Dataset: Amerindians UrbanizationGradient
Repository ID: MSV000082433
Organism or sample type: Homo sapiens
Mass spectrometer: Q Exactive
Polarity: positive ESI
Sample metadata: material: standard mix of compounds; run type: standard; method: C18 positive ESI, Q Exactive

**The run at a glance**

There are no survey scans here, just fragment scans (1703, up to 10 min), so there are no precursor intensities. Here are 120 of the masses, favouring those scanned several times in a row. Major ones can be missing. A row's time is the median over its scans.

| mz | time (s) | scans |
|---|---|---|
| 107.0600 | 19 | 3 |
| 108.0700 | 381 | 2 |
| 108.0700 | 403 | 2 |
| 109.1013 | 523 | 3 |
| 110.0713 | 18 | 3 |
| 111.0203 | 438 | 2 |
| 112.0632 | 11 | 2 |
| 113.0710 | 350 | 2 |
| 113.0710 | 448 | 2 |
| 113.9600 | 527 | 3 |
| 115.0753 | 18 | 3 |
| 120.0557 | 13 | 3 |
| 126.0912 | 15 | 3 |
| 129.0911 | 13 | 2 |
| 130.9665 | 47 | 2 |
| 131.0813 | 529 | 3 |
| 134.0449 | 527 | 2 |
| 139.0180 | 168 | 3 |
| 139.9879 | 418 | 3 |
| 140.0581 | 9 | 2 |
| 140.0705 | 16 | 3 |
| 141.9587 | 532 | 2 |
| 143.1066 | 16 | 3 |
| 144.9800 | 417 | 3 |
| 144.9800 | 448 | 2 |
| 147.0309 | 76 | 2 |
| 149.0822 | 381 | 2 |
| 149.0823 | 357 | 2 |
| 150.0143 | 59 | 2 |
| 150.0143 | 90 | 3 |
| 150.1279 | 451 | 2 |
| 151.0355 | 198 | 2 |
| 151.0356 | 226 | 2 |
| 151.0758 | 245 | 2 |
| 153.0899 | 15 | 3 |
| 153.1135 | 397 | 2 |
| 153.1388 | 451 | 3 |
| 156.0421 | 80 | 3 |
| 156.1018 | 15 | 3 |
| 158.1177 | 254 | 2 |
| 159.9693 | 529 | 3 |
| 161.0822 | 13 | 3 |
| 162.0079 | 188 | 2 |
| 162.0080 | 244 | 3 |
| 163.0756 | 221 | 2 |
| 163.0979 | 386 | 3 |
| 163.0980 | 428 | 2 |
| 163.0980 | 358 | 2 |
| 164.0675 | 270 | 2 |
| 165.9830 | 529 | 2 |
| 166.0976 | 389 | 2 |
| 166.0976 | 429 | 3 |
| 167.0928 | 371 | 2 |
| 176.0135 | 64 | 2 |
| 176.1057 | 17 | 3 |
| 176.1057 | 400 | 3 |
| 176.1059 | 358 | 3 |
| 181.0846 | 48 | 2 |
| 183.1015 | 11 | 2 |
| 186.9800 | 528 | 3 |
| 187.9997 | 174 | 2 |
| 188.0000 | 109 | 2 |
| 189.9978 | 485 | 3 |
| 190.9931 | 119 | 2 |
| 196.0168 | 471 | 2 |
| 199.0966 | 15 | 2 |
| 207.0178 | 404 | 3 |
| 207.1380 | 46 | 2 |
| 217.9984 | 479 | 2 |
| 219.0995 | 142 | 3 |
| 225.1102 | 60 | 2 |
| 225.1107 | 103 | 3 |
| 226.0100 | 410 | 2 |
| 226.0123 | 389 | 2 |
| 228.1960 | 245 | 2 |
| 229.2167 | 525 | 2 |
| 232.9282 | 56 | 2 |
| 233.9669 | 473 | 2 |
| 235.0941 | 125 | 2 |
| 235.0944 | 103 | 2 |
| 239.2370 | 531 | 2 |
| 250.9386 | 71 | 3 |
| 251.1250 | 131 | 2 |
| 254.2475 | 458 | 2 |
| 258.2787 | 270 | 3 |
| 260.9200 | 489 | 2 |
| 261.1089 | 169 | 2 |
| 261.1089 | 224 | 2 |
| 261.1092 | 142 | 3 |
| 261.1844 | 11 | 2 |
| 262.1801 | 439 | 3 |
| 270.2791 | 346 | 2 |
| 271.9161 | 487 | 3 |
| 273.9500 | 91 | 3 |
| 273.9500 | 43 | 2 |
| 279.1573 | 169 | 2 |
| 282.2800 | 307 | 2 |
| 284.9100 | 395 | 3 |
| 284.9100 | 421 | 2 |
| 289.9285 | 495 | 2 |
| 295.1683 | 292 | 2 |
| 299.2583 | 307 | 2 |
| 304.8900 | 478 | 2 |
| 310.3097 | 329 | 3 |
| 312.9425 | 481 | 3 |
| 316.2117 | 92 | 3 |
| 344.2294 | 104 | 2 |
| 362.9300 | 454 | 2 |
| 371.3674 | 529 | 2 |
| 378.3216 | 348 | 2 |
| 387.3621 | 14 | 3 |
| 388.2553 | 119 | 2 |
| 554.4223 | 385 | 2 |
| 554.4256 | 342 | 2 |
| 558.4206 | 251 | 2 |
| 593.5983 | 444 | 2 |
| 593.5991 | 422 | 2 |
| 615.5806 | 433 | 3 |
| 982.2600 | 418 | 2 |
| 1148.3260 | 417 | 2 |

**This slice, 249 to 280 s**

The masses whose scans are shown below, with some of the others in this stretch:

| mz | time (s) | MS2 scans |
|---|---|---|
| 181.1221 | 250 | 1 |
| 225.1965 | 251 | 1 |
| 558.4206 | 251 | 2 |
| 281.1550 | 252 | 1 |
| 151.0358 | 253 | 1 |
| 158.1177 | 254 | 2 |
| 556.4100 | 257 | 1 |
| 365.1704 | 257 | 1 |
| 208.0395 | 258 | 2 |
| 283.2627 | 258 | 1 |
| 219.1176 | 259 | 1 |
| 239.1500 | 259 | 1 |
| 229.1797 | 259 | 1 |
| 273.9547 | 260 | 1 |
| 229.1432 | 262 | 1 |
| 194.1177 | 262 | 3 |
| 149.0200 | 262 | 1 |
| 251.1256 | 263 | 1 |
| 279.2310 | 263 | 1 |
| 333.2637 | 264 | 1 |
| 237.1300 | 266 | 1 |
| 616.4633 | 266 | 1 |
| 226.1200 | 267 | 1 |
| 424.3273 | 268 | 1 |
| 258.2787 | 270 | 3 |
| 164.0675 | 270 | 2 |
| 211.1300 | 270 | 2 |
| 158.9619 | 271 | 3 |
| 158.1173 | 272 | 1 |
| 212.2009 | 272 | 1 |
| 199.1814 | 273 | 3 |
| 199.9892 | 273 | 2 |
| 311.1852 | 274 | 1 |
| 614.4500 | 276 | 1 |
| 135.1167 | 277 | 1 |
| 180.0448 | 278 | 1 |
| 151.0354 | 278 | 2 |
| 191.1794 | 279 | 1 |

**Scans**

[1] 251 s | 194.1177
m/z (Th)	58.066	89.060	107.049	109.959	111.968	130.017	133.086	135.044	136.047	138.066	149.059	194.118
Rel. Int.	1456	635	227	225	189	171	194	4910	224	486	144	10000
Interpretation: [M]+ of C11H16NO2; best candidate, uncertain: (4-carboxyphenyl)methyl-trimethylazanium, C[N+](C)(C)Cc1ccc(C(=O)O)cc1.
Annotated peaks:
194.118 = C11H16NO2+ (precursor)
135.044 = C8H7O2+ (C3H9N lost)
107.049 = C7H7O+ (C4H9NO lost)
58.066 = C3H8N+ (C8H8O2 lost)
Candidates for C11H16NO2 [M]+, with the chance of each:
(4-carboxyphenyl)methyl-trimethylazanium, C[N+](C)(C)Cc1ccc(C(=O)O)cc1 (55%)
(3-carboxyphenyl)methyl-trimethylazanium, C[N+](C)(C)Cc1cccc(C(=O)O)c1 (6%)
something else (39%)

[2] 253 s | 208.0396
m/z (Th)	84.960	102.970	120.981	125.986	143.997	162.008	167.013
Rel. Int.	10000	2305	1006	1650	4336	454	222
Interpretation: Probably not a sample metabolite as such: calcium adduct ion, CaC7H10N3O2+.

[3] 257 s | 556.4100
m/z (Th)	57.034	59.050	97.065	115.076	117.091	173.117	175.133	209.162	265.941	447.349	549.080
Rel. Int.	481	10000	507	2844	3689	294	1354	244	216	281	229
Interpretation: By mass alone: 117.091 C6H13O2+, 115.076 C6H11O2+, 97.065 C6H9O+, 59.050 C3H7O+. Ranked ion formulas (unconfirmed): C33H54N3O4+, score 0.09.

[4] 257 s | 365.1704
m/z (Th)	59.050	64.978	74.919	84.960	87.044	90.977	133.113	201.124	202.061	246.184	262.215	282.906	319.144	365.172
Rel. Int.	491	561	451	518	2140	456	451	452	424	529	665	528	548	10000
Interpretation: By mass alone: 87.044 C4H7O2+, 59.050 C3H7O+.

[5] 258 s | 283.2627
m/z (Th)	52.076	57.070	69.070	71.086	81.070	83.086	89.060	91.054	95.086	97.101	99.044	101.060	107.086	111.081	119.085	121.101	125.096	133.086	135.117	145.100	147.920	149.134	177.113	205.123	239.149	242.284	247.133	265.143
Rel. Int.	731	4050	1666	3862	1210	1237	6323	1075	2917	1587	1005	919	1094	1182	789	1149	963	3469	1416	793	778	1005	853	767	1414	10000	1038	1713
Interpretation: Ion formula probably C18H35O2+.
Annotated peaks:
135.117 = C10H15+
125.096 = C8H13O+ (C10H22O lost)
121.101 = C9H13+
119.085 = C9H11+
111.081 = C7H11O+ (C11H24O lost)
107.086 = C8H11+
101.060 = C5H9O2+ (C13H26 lost)
99.044 = C5H7O2+ (C13H28 lost)
97.101 = C7H13+ (C11H22O2 lost)
95.086 = C7H11+ (C11H24O2 lost)
91.054 = C7H7+
83.086 = C6H11+
81.070 = C6H9+
71.086 = C5H11+
69.070 = C5H9+
57.070 = C4H9+

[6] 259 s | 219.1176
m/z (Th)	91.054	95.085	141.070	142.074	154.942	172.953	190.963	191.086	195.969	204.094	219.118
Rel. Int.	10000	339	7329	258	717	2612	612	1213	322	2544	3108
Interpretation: Ion formula probably C17H15+. This spectrum alone may not be enough to confirm it.
Annotated peaks:
219.118 = C17H15+ (precursor)
204.094 = C16H12+•
191.086 = C15H11+ (C2H4 lost)
141.070 = C11H9+ (C6H6 lost)
91.054 = C7H7+ (C10H8 lost)

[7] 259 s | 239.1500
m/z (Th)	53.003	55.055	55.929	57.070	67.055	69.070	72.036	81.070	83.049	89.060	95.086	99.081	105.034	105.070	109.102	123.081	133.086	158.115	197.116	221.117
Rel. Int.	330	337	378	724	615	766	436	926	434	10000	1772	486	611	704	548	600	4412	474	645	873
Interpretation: Likely pentaethylene glycol, OCCOCCOCCOCCOCCO (C10H22O6, [M+H]+). Likely class: Organooxygen compounds.
Annotated peaks:
133.086 = C6H13O3+ (C4H10O3 lost)
123.081 = C8H11O+
109.102 = C8H13+
105.070 = C8H9+
105.034 = C7H5O+
99.081 = C6H11O+
95.086 = C7H11+
89.060 = C4H9O2+ (C6H14O4 lost)
83.049 = C5H7O+
81.070 = C6H9+
69.070 = C5H9+
67.055 = C5H7+
57.070 = C4H9+ (C6H14O6 lost)
Candidates for C10H22O6 [M+H]+, with the chance of each:
pentaethylene glycol, OCCOCCOCCOCCOCCO (85%)
something else (15%)

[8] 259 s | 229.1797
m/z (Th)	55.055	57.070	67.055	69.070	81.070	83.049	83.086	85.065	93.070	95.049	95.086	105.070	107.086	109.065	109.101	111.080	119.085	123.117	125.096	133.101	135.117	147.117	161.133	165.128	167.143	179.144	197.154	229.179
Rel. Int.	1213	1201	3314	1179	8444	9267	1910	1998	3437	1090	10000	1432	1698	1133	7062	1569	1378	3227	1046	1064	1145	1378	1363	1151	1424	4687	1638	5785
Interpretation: Likely formula C13H24O3 ([M+H]+, ion C13H25O3+).
Annotated peaks:
229.179 = C13H25O3+ (precursor)
197.154 = C12H21O2+ (CH4O lost)
179.144 = C12H19O+
167.143 = C11H19O+ (C2H6O2 lost)
165.128 = C11H17O+
161.133 = C12H17+
147.117 = C11H15+
135.117 = C10H15+
133.101 = C10H13+
125.096 = C8H13O+ (C5H12O2 lost)
123.117 = C9H15+ (C4H10O3 lost)
119.085 = C9H11+
111.080 = C7H11O+ (C6H14O2 lost)
109.101 = C8H13+ (C5H12O3 lost)
109.065 = C7H9O+
107.086 = C8H11+
105.070 = C8H9+
95.086 = C7H11+ (C6H14O3 lost)
95.049 = C6H7O+
93.070 = C7H9+
85.065 = C5H9O+ (C8H16O2 lost)
83.086 = C6H11+ (C7H14O3 lost)
83.049 = C5H7O+ (C8H18O2 lost)
81.070 = C6H9+ (C7H16O3 lost)
69.070 = C5H9+ (C8H16O3 lost)
67.055 = C5H7+ (C8H18O3 lost)
57.070 = C4H9+ (C9H16O3 lost)
55.055 = C4H7+ (C9H18O3 lost)

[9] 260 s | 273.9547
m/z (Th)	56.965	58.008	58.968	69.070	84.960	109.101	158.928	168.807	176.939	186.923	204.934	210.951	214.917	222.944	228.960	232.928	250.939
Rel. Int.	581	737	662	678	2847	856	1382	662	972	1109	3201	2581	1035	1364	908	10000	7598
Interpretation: Reads as inorganic or metal-containing ion.

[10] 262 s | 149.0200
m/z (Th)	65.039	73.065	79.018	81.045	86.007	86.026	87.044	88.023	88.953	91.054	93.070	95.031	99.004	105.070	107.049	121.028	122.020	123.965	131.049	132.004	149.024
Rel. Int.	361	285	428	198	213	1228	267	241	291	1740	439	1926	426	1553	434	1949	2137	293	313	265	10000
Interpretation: By mass alone: 79.018 C5H3O+, 65.039 C5H5+.

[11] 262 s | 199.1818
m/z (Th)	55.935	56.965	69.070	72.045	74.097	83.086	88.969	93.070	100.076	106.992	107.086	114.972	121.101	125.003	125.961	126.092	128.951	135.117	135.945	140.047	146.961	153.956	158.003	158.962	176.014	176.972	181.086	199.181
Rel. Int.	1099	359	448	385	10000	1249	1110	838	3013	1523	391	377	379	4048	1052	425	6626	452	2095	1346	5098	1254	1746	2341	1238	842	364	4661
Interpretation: By mass alone: 100.076 C5H10NO+, 83.086 C6H11+, 74.097 C4H12N+.

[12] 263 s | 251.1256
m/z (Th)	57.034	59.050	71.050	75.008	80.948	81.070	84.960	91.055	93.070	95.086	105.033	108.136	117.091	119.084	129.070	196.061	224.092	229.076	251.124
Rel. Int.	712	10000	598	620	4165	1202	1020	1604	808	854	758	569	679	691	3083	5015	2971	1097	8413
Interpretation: Ion formula probably C12H20NaO4+.
Annotated peaks:
251.124 = C12H20NaO4+ (precursor)
129.070 = C10H9+
117.091 = C6H13O2+ (C6H7NaO2 lost)
105.033 = C7H5O+
95.086 = C7H11+ (C5H9NaO4 lost)
93.070 = C7H9+ (C5H11NaO4 lost)
91.055 = C7H7+
81.070 = C6H9+ (C6H11NaO4 lost)
75.008 = C2H3O3+ (C10H17NaO lost)
71.050 = C4H7O+ (C8H13NaO3 lost)
59.050 = C3H7O+ (C9H13NaO3 lost)
57.034 = C3H5O+ (C9H15NaO3 lost)

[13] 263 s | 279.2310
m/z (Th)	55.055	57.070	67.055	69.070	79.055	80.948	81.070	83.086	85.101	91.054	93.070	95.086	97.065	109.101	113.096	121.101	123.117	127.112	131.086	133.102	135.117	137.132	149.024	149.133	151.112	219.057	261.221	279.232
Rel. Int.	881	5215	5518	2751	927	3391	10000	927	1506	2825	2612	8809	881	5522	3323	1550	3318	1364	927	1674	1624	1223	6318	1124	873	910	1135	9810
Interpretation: Tentatively the lipid FA 18:2;O (C18H32O3, [M+H-H2O]+).
Annotated peaks:
279.232 = C18H31O2+ (precursor)
261.221 = C18H29O+ (H2O lost)
151.112 = C10H15O+ (C8H16O lost)
149.133 = C11H17+ (C7H14O2 lost)
137.132 = C10H17+ (C8H14O2 lost)
135.117 = C10H15+ (C8H16O2 lost)
133.102 = C10H13+ (C8H18O2 lost)
131.086 = C10H11+
127.112 = C8H15O+ (C10H16O lost)
123.117 = C9H15+ (C9H16O2 lost)
121.101 = C9H13+ (C9H18O2 lost)
113.096 = C7H13O+ (C11H18O lost)
109.101 = C8H13+ (C10H18O2 lost)
97.065 = C6H9O+ (C12H22O lost)
95.086 = C7H11+ (C11H20O2 lost)
93.070 = C7H9+ (C11H22O2 lost)
91.054 = C7H7+ (C11H24O2 lost)
85.101 = C6H13+ (C12H18O2 lost)
83.086 = C6H11+ (C12H20O2 lost)
81.070 = C6H9+ (C12H22O2 lost)
79.055 = C6H7+
69.070 = C5H9+
67.055 = C5H7+
57.070 = C4H9+
55.055 = C4H7+

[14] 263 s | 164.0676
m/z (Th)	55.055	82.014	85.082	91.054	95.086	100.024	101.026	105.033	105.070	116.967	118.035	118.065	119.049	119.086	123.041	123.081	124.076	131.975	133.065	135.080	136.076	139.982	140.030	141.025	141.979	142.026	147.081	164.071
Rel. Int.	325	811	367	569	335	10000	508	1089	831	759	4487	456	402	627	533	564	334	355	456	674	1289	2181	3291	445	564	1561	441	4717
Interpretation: By mass alone: 119.086 C9H11+, 105.070 C8H9+.

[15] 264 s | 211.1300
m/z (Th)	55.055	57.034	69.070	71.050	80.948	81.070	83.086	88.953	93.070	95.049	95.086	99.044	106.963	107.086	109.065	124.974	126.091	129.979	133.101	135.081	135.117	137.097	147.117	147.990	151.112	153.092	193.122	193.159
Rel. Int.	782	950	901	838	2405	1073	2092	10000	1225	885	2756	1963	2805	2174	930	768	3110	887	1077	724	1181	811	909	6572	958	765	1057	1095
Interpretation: By mass alone: 137.097 C9H13O+, 135.081 C9H11O+, 83.086 C6H11+, 71.050 C4H7O+, 69.070 C5H9+.

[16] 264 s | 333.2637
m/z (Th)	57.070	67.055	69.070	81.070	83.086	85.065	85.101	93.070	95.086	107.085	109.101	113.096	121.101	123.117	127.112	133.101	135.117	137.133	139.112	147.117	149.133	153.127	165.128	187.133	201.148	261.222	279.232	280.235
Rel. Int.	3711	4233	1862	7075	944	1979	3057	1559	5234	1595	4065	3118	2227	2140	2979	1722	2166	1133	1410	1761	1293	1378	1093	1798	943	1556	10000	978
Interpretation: Likely formula C18H36O5 ([M+H]+, ion C18H37O5+). Likely class: Fatty Acyls.
Annotated peaks:
279.232 = C18H31O2+ (3 H2O lost)
261.222 = C18H29O+
201.148 = C11H21O3+ (C7H16O2 lost)
187.133 = C10H19O3+ (C8H18O2 lost)
165.128 = C11H17O+
153.127 = C10H17O+
149.133 = C11H17+
147.117 = C11H15+
139.112 = C9H15O+
137.133 = C10H17+
135.117 = C10H15+
133.101 = C10H13+
127.112 = C8H15O+
123.117 = C9H15+
121.101 = C9H13+
113.096 = C7H13O+
109.101 = C8H13+
107.085 = C8H11+
95.086 = C7H11+
93.070 = C7H9+
85.101 = C6H13+
85.065 = C5H9O+
83.086 = C6H11+
81.070 = C6H9+
69.070 = C5H9+
67.055 = C5H7+
57.070 = C4H9+
Candidates for C18H36O5 [M+H]+, with the chance of each:
CCCCCC(O)C(O)CC(O)CCCCCCCCC(=O)O (in silico) (5%)
9,10,13-trihydroxystearic acid, CCCCCC(O)CCC(O)C(O)CCCCCCCC(=O)O (4%)
9,12,13-trihydroxyoctadecanoic acid, CCCCCC(O)C(O)CCC(O)CCCCCCCC(=O)O (in silico) (3%)
something else (88%)

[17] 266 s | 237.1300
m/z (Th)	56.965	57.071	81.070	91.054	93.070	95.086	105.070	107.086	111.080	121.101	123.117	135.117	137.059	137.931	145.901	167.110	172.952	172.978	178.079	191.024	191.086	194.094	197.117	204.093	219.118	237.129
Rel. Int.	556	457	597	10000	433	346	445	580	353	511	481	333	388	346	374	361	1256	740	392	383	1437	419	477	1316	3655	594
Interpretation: By mass alone: 121.101 C9H13+, 107.086 C8H11+, 91.054 C7H7+, 81.070 C6H9+. Possible markers: 91.054 (benzyl or tropylium).

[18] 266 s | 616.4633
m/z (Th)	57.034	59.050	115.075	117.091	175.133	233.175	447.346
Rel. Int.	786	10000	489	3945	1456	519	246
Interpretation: Likely PPG (10), CC(O)COC(C)COC(C)COC(C)COC(C)COC(C)COC(C)COC(C)COC(C)COC(C)CO (C30H62O11, [M+NH4]+). Likely class: Organooxygen compounds.
Annotated peaks:
233.175 = C12H25O4+
175.133 = C9H19O3+
117.091 = C6H13O2+
115.075 = C6H11O2+
59.050 = C3H7O+
57.034 = C3H5O+
Candidates for C30H62O11 [M+NH4]+, with the chance of each:
PPG (10), CC(O)COC(C)COC(C)COC(C)COC(C)COC(C)COC(C)COC(C)COC(C)COC(C)CO (81%)
CC(O)COC(C)COC(C)COC(C)COC(C)COCC(C)OCC(C)OCC(C)OCC(C)OCC(C)O (6%)
something else (13%)

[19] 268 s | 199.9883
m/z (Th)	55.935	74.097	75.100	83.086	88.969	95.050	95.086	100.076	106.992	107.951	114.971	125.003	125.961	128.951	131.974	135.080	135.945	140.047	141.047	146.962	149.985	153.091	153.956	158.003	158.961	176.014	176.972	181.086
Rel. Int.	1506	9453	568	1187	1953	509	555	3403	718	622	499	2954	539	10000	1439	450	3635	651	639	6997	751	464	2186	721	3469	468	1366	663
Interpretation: Reads as inorganic or metal-containing ion.

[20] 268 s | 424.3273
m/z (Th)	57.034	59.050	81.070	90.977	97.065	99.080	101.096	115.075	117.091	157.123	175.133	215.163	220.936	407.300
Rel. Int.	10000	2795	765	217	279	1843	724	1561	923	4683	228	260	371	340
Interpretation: [M+NH4]+ of C21H42O7; best candidate, uncertain: C=CCOCC(C)OCC(C)OCC(C)OCC(C)OCC(C)OCC(C)O. Likely class: Organooxygen compounds.
Annotated peaks:
157.123 = C9H17O2+
117.091 = C6H13O2+
115.075 = C6H11O2+
101.096 = C6H13O+
99.080 = C6H11O+
81.070 = C6H9+
59.050 = C3H7O+
57.034 = C3H5O+
Candidates for C21H42O7 [M+NH4]+, with the chance of each:
C=CCOCC(C)OCC(C)OCC(C)OCC(C)OCC(C)OCC(C)O (61%)
C=CCOC(C)COC(C)COC(C)COC(C)COC(C)COC(C)CO (in silico) (3%)
something else (36%)

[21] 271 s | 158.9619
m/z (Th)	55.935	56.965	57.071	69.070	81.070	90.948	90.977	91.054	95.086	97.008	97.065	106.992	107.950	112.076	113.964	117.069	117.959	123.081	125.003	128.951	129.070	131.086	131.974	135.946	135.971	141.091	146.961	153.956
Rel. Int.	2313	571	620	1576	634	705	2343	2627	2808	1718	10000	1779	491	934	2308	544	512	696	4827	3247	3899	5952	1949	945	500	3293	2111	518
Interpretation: Reads as salt cluster ion.

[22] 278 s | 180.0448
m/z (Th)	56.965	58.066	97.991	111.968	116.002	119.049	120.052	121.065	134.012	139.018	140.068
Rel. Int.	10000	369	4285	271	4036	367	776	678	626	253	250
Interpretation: Probably not a sample metabolite as such: calcium adduct ion, CaC6H10N3O+.

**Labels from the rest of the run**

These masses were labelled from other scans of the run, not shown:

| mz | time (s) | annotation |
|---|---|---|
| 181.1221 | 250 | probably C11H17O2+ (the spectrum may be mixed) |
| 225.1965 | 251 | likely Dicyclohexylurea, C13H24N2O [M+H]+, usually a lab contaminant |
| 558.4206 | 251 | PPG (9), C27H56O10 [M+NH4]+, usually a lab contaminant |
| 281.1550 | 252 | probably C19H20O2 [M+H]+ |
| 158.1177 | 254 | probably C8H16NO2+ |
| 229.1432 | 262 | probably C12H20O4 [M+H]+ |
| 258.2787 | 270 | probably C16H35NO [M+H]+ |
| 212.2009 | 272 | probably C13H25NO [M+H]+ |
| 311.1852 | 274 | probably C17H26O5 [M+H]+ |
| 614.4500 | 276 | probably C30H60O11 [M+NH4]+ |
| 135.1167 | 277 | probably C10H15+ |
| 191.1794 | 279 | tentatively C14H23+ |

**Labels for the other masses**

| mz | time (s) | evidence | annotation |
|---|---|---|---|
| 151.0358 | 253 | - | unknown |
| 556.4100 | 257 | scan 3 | unknown |
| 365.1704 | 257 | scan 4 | unknown |
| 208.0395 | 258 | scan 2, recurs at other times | probably a calcium adduct ion (perhaps background, or a peak's tail) |
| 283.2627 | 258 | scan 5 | tentatively C18H35O2+ |
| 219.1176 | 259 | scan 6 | tentatively C17H15+ |
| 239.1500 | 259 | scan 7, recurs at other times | likely pentaethylene glycol, C10H22O6 [M+H]+, usually a lab contaminant (perhaps background, or a peak's tail) |
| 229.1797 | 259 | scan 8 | probably C13H24O3 [M+H]+ |
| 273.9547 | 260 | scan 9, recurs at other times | probably an inorganic or metal-containing ion (perhaps background, or a peak's tail) |
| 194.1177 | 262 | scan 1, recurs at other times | tentatively (4-carboxyphenyl)methyl-trimethylazanium, C11H16NO2 [M]+, usually a lab contaminant (perhaps background, or a peak's tail) |
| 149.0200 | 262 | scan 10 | unknown |
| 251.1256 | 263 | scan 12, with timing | probably [M+Na]+ of the molecule that gives 229.1432 (C12H20O4) |
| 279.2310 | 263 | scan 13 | tentatively FA 18:2;O, C18H32O3 [M+H-H2O]+ |
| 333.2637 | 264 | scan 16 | probably C18H36O5 [M+H]+ |
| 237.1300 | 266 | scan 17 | unknown |
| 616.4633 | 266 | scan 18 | likely PPG (10), C30H62O11 [M+NH4]+, usually a lab contaminant |
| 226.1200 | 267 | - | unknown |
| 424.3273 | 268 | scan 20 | tentatively C=CCOCC(C)OCC(C)OCC(C)OCC(C)OCC(C)OCC(C)O, C21H42O7 [M+NH4]+, usually a lab contaminant |
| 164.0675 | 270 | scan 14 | unknown |
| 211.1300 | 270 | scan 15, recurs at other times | unknown (perhaps background, or a peak's tail) |
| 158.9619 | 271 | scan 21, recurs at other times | probably a salt cluster ion (perhaps background, or a peak's tail) |
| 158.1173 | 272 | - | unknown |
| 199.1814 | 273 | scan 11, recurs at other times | unknown (perhaps background, or a peak's tail) |
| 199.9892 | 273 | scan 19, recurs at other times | probably an inorganic or metal-containing ion (perhaps background, or a peak's tail) |
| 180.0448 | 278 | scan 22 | probably a calcium adduct ion |
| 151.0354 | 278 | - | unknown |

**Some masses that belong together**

- At 262 s, 2 masses probably come from one molecule, C12H20O4: 229.1432 [M+H]+ and 251.1256 [M+Na]+.